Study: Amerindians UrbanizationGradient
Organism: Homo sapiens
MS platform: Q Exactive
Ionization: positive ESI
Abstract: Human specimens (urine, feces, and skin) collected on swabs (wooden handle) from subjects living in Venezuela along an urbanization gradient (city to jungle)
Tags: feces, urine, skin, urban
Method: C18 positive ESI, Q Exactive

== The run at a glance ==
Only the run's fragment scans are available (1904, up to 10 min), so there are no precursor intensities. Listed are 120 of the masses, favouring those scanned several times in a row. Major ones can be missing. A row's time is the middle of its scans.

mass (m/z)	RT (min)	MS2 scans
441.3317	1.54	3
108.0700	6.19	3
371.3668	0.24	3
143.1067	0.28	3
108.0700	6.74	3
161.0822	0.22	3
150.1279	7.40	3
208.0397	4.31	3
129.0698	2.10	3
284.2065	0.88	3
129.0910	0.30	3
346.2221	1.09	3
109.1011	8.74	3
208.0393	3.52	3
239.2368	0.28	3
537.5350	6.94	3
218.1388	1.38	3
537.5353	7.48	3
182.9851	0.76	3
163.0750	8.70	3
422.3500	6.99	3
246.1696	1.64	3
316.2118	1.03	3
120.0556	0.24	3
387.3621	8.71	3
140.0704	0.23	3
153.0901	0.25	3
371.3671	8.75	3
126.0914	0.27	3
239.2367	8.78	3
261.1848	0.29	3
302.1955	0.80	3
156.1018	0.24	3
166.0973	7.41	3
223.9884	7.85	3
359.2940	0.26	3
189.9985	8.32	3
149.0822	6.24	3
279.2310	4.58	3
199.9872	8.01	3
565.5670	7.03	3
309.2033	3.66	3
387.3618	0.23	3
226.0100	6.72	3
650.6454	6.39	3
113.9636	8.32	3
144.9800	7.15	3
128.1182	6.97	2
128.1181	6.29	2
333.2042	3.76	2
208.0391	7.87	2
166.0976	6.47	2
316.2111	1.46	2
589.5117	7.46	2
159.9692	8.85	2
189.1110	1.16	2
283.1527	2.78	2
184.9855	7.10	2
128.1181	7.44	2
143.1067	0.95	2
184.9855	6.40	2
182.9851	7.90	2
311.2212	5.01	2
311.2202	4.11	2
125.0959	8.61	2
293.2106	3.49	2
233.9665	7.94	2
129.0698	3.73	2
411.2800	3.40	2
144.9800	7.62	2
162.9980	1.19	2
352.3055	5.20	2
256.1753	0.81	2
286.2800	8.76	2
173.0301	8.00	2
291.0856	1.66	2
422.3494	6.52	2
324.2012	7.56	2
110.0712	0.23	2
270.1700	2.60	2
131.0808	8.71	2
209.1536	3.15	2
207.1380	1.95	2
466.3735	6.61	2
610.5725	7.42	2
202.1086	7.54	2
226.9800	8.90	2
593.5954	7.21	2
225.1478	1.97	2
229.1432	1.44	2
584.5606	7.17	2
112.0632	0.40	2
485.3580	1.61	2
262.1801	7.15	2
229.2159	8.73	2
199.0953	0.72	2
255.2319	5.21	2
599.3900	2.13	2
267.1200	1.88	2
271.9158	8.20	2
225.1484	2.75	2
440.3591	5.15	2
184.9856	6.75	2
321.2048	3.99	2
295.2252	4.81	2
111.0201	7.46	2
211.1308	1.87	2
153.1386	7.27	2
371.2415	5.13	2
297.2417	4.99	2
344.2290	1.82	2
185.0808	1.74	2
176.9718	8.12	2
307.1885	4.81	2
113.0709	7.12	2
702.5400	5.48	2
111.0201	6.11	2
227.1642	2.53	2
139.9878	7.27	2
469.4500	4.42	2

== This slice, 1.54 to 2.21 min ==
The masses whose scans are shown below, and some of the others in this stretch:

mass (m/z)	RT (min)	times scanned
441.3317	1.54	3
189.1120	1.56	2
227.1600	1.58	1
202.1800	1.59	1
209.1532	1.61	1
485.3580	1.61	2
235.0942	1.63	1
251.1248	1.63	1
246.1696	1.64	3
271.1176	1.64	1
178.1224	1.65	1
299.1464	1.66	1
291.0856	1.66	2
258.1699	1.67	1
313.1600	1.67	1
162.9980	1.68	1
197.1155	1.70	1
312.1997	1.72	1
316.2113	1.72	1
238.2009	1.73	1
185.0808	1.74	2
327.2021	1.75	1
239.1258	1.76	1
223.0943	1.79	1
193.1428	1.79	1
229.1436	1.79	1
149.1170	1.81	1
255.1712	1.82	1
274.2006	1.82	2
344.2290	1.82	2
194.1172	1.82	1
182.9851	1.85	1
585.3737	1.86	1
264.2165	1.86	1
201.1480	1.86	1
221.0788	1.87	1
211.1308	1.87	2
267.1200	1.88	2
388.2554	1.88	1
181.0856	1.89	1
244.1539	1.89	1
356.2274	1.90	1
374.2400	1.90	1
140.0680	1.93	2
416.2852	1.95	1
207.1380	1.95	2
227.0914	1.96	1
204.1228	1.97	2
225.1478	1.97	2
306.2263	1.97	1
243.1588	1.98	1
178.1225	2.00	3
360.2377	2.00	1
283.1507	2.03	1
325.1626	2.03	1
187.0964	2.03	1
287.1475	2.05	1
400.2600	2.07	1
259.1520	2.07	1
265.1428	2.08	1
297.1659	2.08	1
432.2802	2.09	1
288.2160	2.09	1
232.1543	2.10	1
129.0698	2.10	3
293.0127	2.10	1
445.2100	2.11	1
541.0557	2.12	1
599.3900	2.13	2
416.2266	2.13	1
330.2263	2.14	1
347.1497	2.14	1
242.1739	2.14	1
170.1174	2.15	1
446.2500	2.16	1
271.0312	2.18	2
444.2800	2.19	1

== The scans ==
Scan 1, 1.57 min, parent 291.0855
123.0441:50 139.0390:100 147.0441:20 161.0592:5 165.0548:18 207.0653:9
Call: Putatively epicatechin (C15H14O6, [M+H]+): Oc1cc(O)c2c(c1)OC(c1ccc(O)c(O)c1)C(O)C2 The spectrum does not separate it from 3`,4,4`,5,7-Pentahydroxyflavan (Oc1cc(O)c2c(c1)OC(c1ccc(O)c(O)c1)CC2O). Compound class: Phenylpropanoids and polyketides / Flavonoids.
Peaks:
m/z 123.0441 C7H7O2+ (C8H8O4 lost)
m/z 139.0390 C7H7O3+ (C8H8O3 lost)
m/z 147.0441 C9H7O2+ (C6H8O4 lost)
m/z 161.0592 C10H9O2+ (C5H6O4 lost)
m/z 165.0548 C9H9O3+ (C6H6O3 lost)
m/z 207.0653 C11H11O4+ (C4H4O2 lost)

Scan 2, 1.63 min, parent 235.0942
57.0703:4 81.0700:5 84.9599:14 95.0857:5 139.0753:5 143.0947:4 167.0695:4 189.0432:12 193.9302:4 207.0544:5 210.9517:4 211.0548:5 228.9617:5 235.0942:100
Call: Best ion formula, uncertain: C11H16NaO4+. A better scan would help confirm this.

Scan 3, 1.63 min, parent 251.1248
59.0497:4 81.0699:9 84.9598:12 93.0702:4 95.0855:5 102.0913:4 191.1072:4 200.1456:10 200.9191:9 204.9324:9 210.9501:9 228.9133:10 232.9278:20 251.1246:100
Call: Low-mass fragments fit 95.0855 C7H11+, 93.0702 C7H9+, 81.0699 C6H9+, 59.0497 C3H7O+.

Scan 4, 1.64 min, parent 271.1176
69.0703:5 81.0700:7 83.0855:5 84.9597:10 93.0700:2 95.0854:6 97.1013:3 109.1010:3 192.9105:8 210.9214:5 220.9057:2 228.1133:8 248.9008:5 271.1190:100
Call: Best ion formula, uncertain: C13H19O6+. A better scan would help confirm this.

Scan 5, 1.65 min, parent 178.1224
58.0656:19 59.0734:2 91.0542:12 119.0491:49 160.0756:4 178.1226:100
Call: Ion formula C11H16NO+; adduct and structure open. Confidence 1.00. Likely class: Benzene and substituted derivatives.
Ranked candidates for C11H16NO [M]+:
(3-formylphenyl)methyl-trimethylazanium, C[N+](C)(C)Cc1cccc(C=O)c1 (0.31)
(2-formylphenyl)methyl-trimethylazanium, C[N+](C)(C)Cc1ccccc1C=O (0.27)
trimethyl(phenacyl)azanium, C[N+](C)(C)CC(=O)c1ccccc1 (0.16)
(4-formylphenyl)methyl-trimethylazanium, C[N+](C)(C)Cc1ccc(C=O)cc1 (0.04)
none of these (0.22)
Peaks:
m/z 58.0656 C3H8N+ (C8H8O lost)
m/z 91.0542 C7H7+ (C4H9NO lost)
m/z 119.0491 C8H7O+ (C3H9N lost)
m/z 178.1226 C11H16NO+ (precursor)

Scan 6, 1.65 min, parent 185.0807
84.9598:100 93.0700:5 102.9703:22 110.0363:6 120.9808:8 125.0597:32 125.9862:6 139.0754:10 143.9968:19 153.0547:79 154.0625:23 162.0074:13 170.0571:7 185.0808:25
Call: Ion C9H13O4+, likely [M+H]+ of C9H12O4; structure open.

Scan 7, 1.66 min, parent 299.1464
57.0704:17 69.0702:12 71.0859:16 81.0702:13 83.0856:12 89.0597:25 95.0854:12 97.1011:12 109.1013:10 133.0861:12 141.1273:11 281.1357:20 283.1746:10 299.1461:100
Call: Ion C13H24NaO6+, likely [M+Na]+ of C13H24O6; structure open. A better scan would help confirm this. Confidence 0.82.
Peaks:
m/z 57.0704 C4H9+
m/z 69.0702 C5H9+
m/z 71.0859 C5H11+
m/z 81.0702 C6H9+
m/z 83.0856 C6H11+
m/z 89.0597 C4H9O2+
m/z 95.0854 C7H11+
m/z 97.1011 C7H13+
m/z 109.1013 C8H13+ (C5H11NaO6 lost)
m/z 133.0861 C6H13O3+ (C7H11NaO3 lost)
m/z 141.1273 C9H17O+ (C4H7NaO5 lost)
m/z 281.1357 C13H22NaO5+ (H2O lost)
m/z 299.1461 C13H24NaO6+ (precursor)

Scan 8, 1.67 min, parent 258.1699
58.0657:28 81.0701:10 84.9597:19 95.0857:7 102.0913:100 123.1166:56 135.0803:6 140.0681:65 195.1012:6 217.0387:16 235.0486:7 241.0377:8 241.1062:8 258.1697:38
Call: Best ion formula, uncertain: C13H24NO4+. A better scan would help confirm this. Confidence 0.76.
Peaks:
m/z 81.0701 C6H9+ (C7H15NO4 lost)
m/z 95.0857 C7H11+ (C6H13NO4 lost)
m/z 123.1166 C9H15+ (C4H9NO4 lost)
m/z 135.0803 C9H11O+
m/z 195.1012 C11H15O3+
m/z 258.1697 C13H24NO4+ (precursor)

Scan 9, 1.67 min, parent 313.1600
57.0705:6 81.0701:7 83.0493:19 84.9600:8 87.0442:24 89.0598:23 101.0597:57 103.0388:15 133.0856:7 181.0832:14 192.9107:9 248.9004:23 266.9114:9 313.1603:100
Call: Low-mass fragments fit 103.0388 C4H7O3+, 89.0598 C4H9O2+, 87.0442 C4H7O2+, 81.0701 C6H9+, 57.0705 C4H9+. Often a marker: 89.0598 (polyethylene glycol unit); isomers are possible.

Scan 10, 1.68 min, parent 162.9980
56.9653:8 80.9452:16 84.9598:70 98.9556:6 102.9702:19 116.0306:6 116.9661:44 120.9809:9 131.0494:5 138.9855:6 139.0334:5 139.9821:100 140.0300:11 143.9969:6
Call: Reads as inorganic or metal-containing ion. A better scan would help confirm this. Confidence 0.78.

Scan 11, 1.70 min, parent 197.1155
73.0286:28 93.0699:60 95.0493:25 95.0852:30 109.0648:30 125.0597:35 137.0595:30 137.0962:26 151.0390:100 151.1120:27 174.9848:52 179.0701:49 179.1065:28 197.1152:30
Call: Low-mass fragments fit 95.0852 C7H11+, 93.0699 C7H9+, 73.0286 C3H5O2+.

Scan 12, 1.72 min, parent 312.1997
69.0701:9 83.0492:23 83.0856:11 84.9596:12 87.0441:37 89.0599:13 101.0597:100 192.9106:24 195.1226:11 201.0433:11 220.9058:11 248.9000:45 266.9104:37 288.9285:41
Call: Best ion formula, uncertain: C13H30NO7+. Confidence 0.59.
Peaks:
m/z 69.0701 C5H9+
m/z 83.0492 C5H7O+
m/z 83.0856 C6H11+
m/z 87.0441 C4H7O2+
m/z 89.0599 C4H9O2+
m/z 101.0597 C5H9O2+
m/z 195.1226 C8H19O5+ (C5H11NO2 lost)

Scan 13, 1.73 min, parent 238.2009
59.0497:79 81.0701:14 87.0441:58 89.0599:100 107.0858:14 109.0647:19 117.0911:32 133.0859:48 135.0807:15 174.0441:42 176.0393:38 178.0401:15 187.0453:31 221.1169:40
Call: Ion C11H28NO4+, likely [M+NH4]+ of C11H24O4; structure open. A better scan would help confirm this. Confidence 0.70.
Peaks:
m/z 59.0497 C3H7O+
m/z 81.0701 C6H9+
m/z 87.0441 C4H7O2+
m/z 89.0599 C4H9O2+
m/z 107.0858 C8H11+
m/z 109.0647 C7H9O+
m/z 117.0911 C6H13O2+

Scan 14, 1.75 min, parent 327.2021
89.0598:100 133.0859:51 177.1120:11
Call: Best structure, with high confidence: heptaethylene glycol, OCCOCCOCCOCCOCCOCCOCCO (C14H30O8, [M+H]+). Confidence 0.99. Likely class: Organooxygen compounds.
Ranked candidates for C14H30O8 [M+H]+:
heptaethylene glycol, OCCOCCOCCOCCOCCOCCOCCO (0.99)
none of these (0.01)
Peaks:
m/z 89.0598 C4H9O2+ from *CCOCCO
m/z 133.0859 C6H13O3+ from *CCOCCOCCO
m/z 177.1120 C8H17O4+ from *CCOCCOCCOCCO

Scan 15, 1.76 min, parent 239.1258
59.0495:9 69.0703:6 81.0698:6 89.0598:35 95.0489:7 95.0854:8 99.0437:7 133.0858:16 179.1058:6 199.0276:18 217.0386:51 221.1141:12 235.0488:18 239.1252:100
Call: Neutral losses: C2H4O2 to 179.1058. Low-mass fragments fit 95.0854 C7H11+, 89.0598 C4H9O2+, 81.0698 C6H9+, 69.0703 C5H9+, 59.0495 C3H7O+. Often a marker: 89.0598 (polyethylene glycol unit); isomers are possible.

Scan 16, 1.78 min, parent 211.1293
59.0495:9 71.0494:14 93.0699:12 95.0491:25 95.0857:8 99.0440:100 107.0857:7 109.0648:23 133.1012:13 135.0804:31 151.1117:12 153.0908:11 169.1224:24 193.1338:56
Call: Low-mass fragments fit 59.0495 C3H7O+.

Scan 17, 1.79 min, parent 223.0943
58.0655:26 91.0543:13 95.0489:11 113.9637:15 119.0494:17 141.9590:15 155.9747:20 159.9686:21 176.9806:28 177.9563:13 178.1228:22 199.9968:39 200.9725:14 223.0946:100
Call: Best ion formula, uncertain: C10H16NaO4+. A better scan would help confirm this.

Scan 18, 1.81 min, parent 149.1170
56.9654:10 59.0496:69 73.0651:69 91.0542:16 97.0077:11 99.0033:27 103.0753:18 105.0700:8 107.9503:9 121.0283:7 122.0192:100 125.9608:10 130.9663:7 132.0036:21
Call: Ion C7H17O3+, likely [M+H]+ of C7H16O3; structure open.

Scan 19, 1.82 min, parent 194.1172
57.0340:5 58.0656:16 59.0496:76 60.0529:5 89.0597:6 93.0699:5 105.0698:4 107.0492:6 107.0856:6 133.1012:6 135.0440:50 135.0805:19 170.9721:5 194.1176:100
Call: Ion formula C11H16NO2+; adduct and structure open. Confidence 0.98.
Peaks:
m/z 57.0340 C3H5O+ (C8H11NO lost)
m/z 58.0656 C3H8N+ (C8H8O2 lost)
m/z 59.0496 C3H7O+ (C8H9NO lost)
m/z 93.0699 C7H9+ (C4H7NO2 lost)
m/z 105.0698 C8H9+ (C3H7NO2 lost)
m/z 107.0492 C7H7O+ (C4H9NO lost)
m/z 107.0856 C8H11+ (C3H5NO2 lost)
m/z 133.1012 C10H13+ (CH3NO2 lost)
m/z 135.0440 C8H7O2+ (C3H9N lost)
m/z 135.0805 C9H11O+ (C2H5NO lost)
m/z 194.1176 C11H16NO2+ (precursor)

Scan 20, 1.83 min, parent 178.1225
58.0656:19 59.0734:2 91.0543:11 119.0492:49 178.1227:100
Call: Ion formula C11H16NO+; adduct and structure open. Confidence 1.00. Likely class: Benzene and substituted derivatives.
Ranked candidates for C11H16NO [M]+:
(3-formylphenyl)methyl-trimethylazanium, C[N+](C)(C)Cc1cccc(C=O)c1 (0.31)
(2-formylphenyl)methyl-trimethylazanium, C[N+](C)(C)Cc1ccccc1C=O (0.27)
trimethyl(phenacyl)azanium, C[N+](C)(C)CC(=O)c1ccccc1 (0.16)
(4-formylphenyl)methyl-trimethylazanium, C[N+](C)(C)Cc1ccc(C=O)cc1 (0.04)
none of these (0.22)
Peaks:
m/z 58.0656 C3H8N+ (C8H8O lost)
m/z 91.0543 C7H7+ (C4H9NO lost)
m/z 119.0492 C8H7O+ (C3H9N lost)
m/z 178.1227 C11H16NO+ (precursor)

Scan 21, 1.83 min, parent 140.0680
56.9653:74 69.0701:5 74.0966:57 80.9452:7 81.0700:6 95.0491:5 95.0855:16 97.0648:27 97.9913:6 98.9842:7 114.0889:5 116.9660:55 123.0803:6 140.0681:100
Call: Best ion formula, uncertain: C5H11NNaO2+. The call may need more than this one scan. Some main peaks are unassigned, so the spectrum may be mixed.

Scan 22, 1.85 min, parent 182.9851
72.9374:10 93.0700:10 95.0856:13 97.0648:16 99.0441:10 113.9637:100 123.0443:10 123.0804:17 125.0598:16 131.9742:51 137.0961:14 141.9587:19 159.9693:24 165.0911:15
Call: Probably not a sample metabolite as such: iron adduct ion, FeC5H7N2O2+. A better scan would help confirm this. Confidence 0.92.

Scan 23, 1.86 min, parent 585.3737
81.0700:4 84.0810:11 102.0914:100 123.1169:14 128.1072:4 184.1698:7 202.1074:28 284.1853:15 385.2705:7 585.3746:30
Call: Best ion formula, uncertain: C30H53N2O9+. Confidence 0.69.
Ranked candidates for C30H52N2O9 [M+H]+:
CC1(C)CC(OC(=O)CCC(=O)OC2CC(C)(C)N(CCOC(=O)CCC(=O)O)C(C)(C)C2)CC(C)(C)N1CCO (in silico) (0.10)
none of these (0.90)
Peaks:
m/z 81.0700 C6H9+
m/z 84.0810 C5H10N+
m/z 102.0914 C5H12NO+
m/z 123.1169 C9H15+
m/z 128.1072 C7H14NO+
m/z 184.1698 C11H22NO+
m/z 202.1074 C9H16NO4+
m/z 284.1853 C15H26NO4+
m/z 385.2705 C20H37N2O5+
m/z 585.3746 C30H53N2O9+ (precursor)

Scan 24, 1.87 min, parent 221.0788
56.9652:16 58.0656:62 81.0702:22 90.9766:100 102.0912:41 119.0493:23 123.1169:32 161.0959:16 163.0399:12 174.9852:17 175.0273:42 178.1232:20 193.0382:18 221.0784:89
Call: Ion formula C10H14NaO4+; adduct and structure open. This ion alone may not settle the call. Some main peaks are unassigned, so the spectrum may be mixed.

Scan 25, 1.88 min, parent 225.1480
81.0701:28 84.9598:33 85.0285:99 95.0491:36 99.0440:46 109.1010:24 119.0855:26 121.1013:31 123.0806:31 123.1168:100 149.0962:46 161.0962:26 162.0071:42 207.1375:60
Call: Ion formula C13H21O3+; adduct and structure open. Confidence 1.00.
Peaks:
m/z 81.0701 C6H9+ (C7H12O3 lost)
m/z 85.0285 C4H5O2+ (C9H16O lost)
m/z 95.0491 C6H7O+ (C7H14O2 lost)
m/z 99.0440 C5H7O2+ (C8H14O lost)
m/z 109.1010 C8H13+ (C5H8O3 lost)
m/z 119.0855 C9H11+ (C4H10O3 lost)
m/z 123.0806 C8H11O+ (C5H10O2 lost)
m/z 123.1168 C9H15+ (C4H6O3 lost)
m/z 149.0962 C10H13O+ (C3H8O2 lost)
m/z 161.0962 C11H13O+
m/z 207.1375 C13H19O2+ (H2O lost)

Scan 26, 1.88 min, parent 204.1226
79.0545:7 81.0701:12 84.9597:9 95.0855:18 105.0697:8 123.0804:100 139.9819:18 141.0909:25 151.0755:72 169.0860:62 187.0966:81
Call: Ion formula C9H18NO4+; adduct and structure open. Confidence 1.00.
Peaks:
m/z 79.0545 C6H7+
m/z 81.0701 C6H9+ (C3H9NO4 lost)
m/z 95.0855 C7H11+ (C2H7NO4 lost)
m/z 105.0697 C8H9+
m/z 123.0804 C8H11O+
m/z 141.0909 C8H13O2+ (CH5NO2 lost)
m/z 151.0755 C9H11O2+ (2 H2O + NH3 lost)
m/z 169.0860 C9H13O3+ (H2O + NH3 lost)
m/z 187.0966 C9H15O4+ (NH3 lost)

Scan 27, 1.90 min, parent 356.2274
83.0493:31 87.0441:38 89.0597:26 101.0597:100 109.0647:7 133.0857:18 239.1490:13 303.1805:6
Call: Ion C15H34NO8+, likely [M+NH4]+ of C15H30O8; structure open. Confidence 0.98.
Peaks:
m/z 83.0493 C5H7O+
m/z 87.0441 C4H7O2+
m/z 89.0597 C4H9O2+
m/z 101.0597 C5H9O2+
m/z 109.0647 C7H9O+
m/z 133.0857 C6H13O3+
m/z 239.1490 C10H23O6+ (C5H11NO2 lost)
m/z 303.1805 C15H27O6+ (2 H2O + NH3 lost)

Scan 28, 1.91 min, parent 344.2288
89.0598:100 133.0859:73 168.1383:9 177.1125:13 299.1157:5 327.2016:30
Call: Elutes with scan 14, and the two masses fit one molecule, C14H30O8, as [M+H]+ there and [M+NH4]+ here. Best structure, with high confidence: heptaethylene glycol, OCCOCCOCCOCCOCCOCCOCCO (C14H30O8, [M+NH4]+). Confidence 0.94. Likely class: Organooxygen compounds.
Ranked candidates for C14H30O8 [M+NH4]+:
heptaethylene glycol, OCCOCCOCCOCCOCCOCCOCCO (0.94)
none of these (0.06)
Peaks:
m/z 89.0598 C4H9O2+ from *CCOCCO
m/z 133.0859 C6H13O3+ from *CCOCCOCCO
m/z 168.1383 C10H18NO+
m/z 177.1125 C8H17O4+ from *CCOCCOCCOCCO
m/z 327.2016 C14H31O8+ (NH3 lost)

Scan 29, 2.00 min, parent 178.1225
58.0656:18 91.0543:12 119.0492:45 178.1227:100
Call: Ion formula C11H16NO+; adduct and structure open. Confidence 1.00. Likely class: Benzene and substituted derivatives.
Ranked candidates for C11H16NO [M]+:
(3-formylphenyl)methyl-trimethylazanium, C[N+](C)(C)Cc1cccc(C=O)c1 (0.31)
(2-formylphenyl)methyl-trimethylazanium, C[N+](C)(C)Cc1ccccc1C=O (0.27)
trimethyl(phenacyl)azanium, C[N+](C)(C)CC(=O)c1ccccc1 (0.16)
(4-formylphenyl)methyl-trimethylazanium, C[N+](C)(C)Cc1ccc(C=O)cc1 (0.04)
none of these (0.22)
Peaks:
m/z 58.0656 C3H8N+ (C8H8O lost)
m/z 91.0543 C7H7+ (C4H9NO lost)
m/z 119.0492 C8H7O+ (C3H9N lost)
m/z 178.1227 C11H16NO+ (precursor)

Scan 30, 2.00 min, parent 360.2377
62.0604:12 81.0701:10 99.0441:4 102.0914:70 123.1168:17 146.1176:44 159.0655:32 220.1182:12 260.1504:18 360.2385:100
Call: Ion C18H34NO6+, likely [M+H]+ of C18H33NO6; structure open. A better scan would help confirm this. Confidence 0.91.
Peaks:
m/z 62.0604 C2H8NO+
m/z 81.0701 C6H9+
m/z 99.0441 C5H7O2+
m/z 102.0914 C5H12NO+
m/z 123.1168 C9H15+
m/z 146.1176 C7H16NO2+
m/z 159.0655 C7H11O4+
m/z 220.1182 C9H18NO5+ (C9H16O lost)
m/z 260.1504 C12H22NO5+ (C6H12O lost)
m/z 360.2385 C18H34NO6+ (precursor)

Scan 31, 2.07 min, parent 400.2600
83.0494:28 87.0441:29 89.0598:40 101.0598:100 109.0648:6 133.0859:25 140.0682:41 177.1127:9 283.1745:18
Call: Low-mass fragments fit 89.0598 C4H9O2+, 87.0441 C4H7O2+. Often a marker: 89.0598 (polyethylene glycol unit); isomers are possible.

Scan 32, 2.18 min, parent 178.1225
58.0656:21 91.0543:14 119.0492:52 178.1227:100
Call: Ion formula C11H16NO+; adduct and structure open. Confidence 1.00. Likely class: Benzene and substituted derivatives.
Ranked candidates for C11H16NO [M]+:
(3-formylphenyl)methyl-trimethylazanium, C[N+](C)(C)Cc1cccc(C=O)c1 (0.31)
(2-formylphenyl)methyl-trimethylazanium, C[N+](C)(C)Cc1ccccc1C=O (0.27)
trimethyl(phenacyl)azanium, C[N+](C)(C)CC(=O)c1ccccc1 (0.16)
(4-formylphenyl)methyl-trimethylazanium, C[N+](C)(C)Cc1ccc(C=O)cc1 (0.04)
none of these (0.22)
Peaks:
m/z 58.0656 C3H8N+ (C8H8O lost)
m/z 91.0543 C7H7+ (C4H9NO lost)
m/z 119.0492 C8H7O+ (C3H9N lost)
m/z 178.1227 C11H16NO+ (precursor)

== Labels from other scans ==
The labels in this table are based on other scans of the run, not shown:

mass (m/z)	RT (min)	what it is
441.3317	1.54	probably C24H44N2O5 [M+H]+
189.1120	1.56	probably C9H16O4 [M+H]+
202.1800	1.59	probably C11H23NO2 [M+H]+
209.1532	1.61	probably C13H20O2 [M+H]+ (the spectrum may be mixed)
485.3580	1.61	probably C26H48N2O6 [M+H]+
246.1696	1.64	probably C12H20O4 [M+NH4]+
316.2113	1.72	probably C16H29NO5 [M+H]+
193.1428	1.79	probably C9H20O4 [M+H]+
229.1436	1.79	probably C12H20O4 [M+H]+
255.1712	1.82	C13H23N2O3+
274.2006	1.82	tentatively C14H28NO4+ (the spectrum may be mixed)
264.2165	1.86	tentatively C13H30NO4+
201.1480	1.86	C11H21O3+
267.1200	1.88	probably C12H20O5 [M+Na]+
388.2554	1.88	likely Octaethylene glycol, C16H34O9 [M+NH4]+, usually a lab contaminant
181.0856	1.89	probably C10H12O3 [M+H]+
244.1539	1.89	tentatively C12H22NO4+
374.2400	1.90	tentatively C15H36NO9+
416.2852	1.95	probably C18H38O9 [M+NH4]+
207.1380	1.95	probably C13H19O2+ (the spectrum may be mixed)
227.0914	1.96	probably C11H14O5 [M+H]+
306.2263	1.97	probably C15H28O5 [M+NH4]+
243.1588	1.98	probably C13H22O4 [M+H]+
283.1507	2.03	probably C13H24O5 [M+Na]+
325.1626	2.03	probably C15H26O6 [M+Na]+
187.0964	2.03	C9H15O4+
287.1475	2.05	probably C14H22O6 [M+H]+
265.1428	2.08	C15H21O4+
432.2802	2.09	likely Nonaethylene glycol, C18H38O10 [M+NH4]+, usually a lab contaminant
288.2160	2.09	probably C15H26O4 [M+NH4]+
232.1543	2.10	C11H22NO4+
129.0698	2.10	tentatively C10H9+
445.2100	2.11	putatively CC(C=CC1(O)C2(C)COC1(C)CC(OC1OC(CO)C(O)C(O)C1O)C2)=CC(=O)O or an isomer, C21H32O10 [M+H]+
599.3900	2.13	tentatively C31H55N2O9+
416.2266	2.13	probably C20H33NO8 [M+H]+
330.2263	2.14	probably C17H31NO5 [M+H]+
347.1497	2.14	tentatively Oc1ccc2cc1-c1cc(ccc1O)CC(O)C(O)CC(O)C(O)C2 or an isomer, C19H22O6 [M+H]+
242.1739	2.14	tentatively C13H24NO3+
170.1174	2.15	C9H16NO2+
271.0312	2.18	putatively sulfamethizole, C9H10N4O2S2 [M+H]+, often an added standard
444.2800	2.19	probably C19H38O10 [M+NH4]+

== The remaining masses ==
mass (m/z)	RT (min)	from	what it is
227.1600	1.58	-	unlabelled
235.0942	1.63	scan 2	tentatively C11H16NaO4+
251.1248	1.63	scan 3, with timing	probably [M+Na]+ of the molecule that gives 246.1696 (C12H20O4)
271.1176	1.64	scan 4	tentatively C13H19O6+
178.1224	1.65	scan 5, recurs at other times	C11H16NO+ (perhaps background, or a peak's tail)
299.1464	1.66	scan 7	probably C13H24O6 [M+Na]+
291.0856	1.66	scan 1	putatively epicatechin or an isomer, C15H14O6 [M+H]+
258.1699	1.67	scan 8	tentatively C13H24NO4+
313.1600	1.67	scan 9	unlabelled
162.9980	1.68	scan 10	probably an inorganic or metal-containing ion
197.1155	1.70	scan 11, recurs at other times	unlabelled (perhaps background, or a peak's tail)
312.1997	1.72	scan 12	tentatively C13H30NO7+
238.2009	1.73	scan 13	probably C11H24O4 [M+NH4]+
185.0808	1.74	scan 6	probably C9H12O4 [M+H]+
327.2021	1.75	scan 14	heptaethylene glycol, C14H30O8 [M+H]+, usually a lab contaminant
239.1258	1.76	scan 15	unlabelled
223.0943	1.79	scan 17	tentatively C10H16NaO4+
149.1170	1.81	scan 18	probably C7H16O3 [M+H]+
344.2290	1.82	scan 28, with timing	probably [M+NH4]+ of the molecule that gives 327.2021 (heptaethylene glycol), usually a lab contaminant
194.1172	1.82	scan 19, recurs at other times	C11H16NO2+ (perhaps background, or a peak's tail)
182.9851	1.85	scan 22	probably an iron adduct ion
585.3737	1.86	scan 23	tentatively C30H53N2O9+
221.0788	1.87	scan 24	probably C10H14NaO4+ (the spectrum may be mixed)
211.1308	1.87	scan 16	unlabelled
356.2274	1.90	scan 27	probably C15H30O8 [M+NH4]+
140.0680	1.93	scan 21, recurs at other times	tentatively C5H11NNaO2+ (the spectrum may be mixed) (perhaps background, or a peak's tail)
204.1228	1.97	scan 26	C9H18NO4+
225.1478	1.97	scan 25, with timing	probably [M+H-H2O]+ of the molecule that gives 243.1588 (C13H22O4)
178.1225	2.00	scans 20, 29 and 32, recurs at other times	C11H16NO+ (perhaps background, or a peak's tail)
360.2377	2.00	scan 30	probably C18H33NO6 [M+H]+
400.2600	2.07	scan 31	unlabelled
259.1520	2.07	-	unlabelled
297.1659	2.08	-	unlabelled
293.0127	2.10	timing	probably [M+Na]+ of the molecule that gives 271.0312 (putatively sulfamethizole), often an added standard
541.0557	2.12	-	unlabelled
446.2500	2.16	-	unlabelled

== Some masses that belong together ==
- At 1.64 min, 2 masses probably come from one molecule, C12H20O4: 246.1696 [M+NH4]+ and 251.1248 [M+Na]+.
- At 1.75 min, 2 masses probably come from one molecule, heptaethylene glycol (C14H30O8), usually a lab contaminant: 327.2021 [M+H]+ and 344.2290 [M+NH4]+.
- At 1.98 min, 2 masses probably come from one molecule, C13H22O4: 243.1588 [M+H]+ and 225.1478 [M+H-H2O]+.
- At 2.18 min, 2 masses probably come from one molecule, putatively sulfamethizole (C9H10N4O2S2), often an added standard: 271.0312 [M+H]+ and 293.0127 [M+Na]+.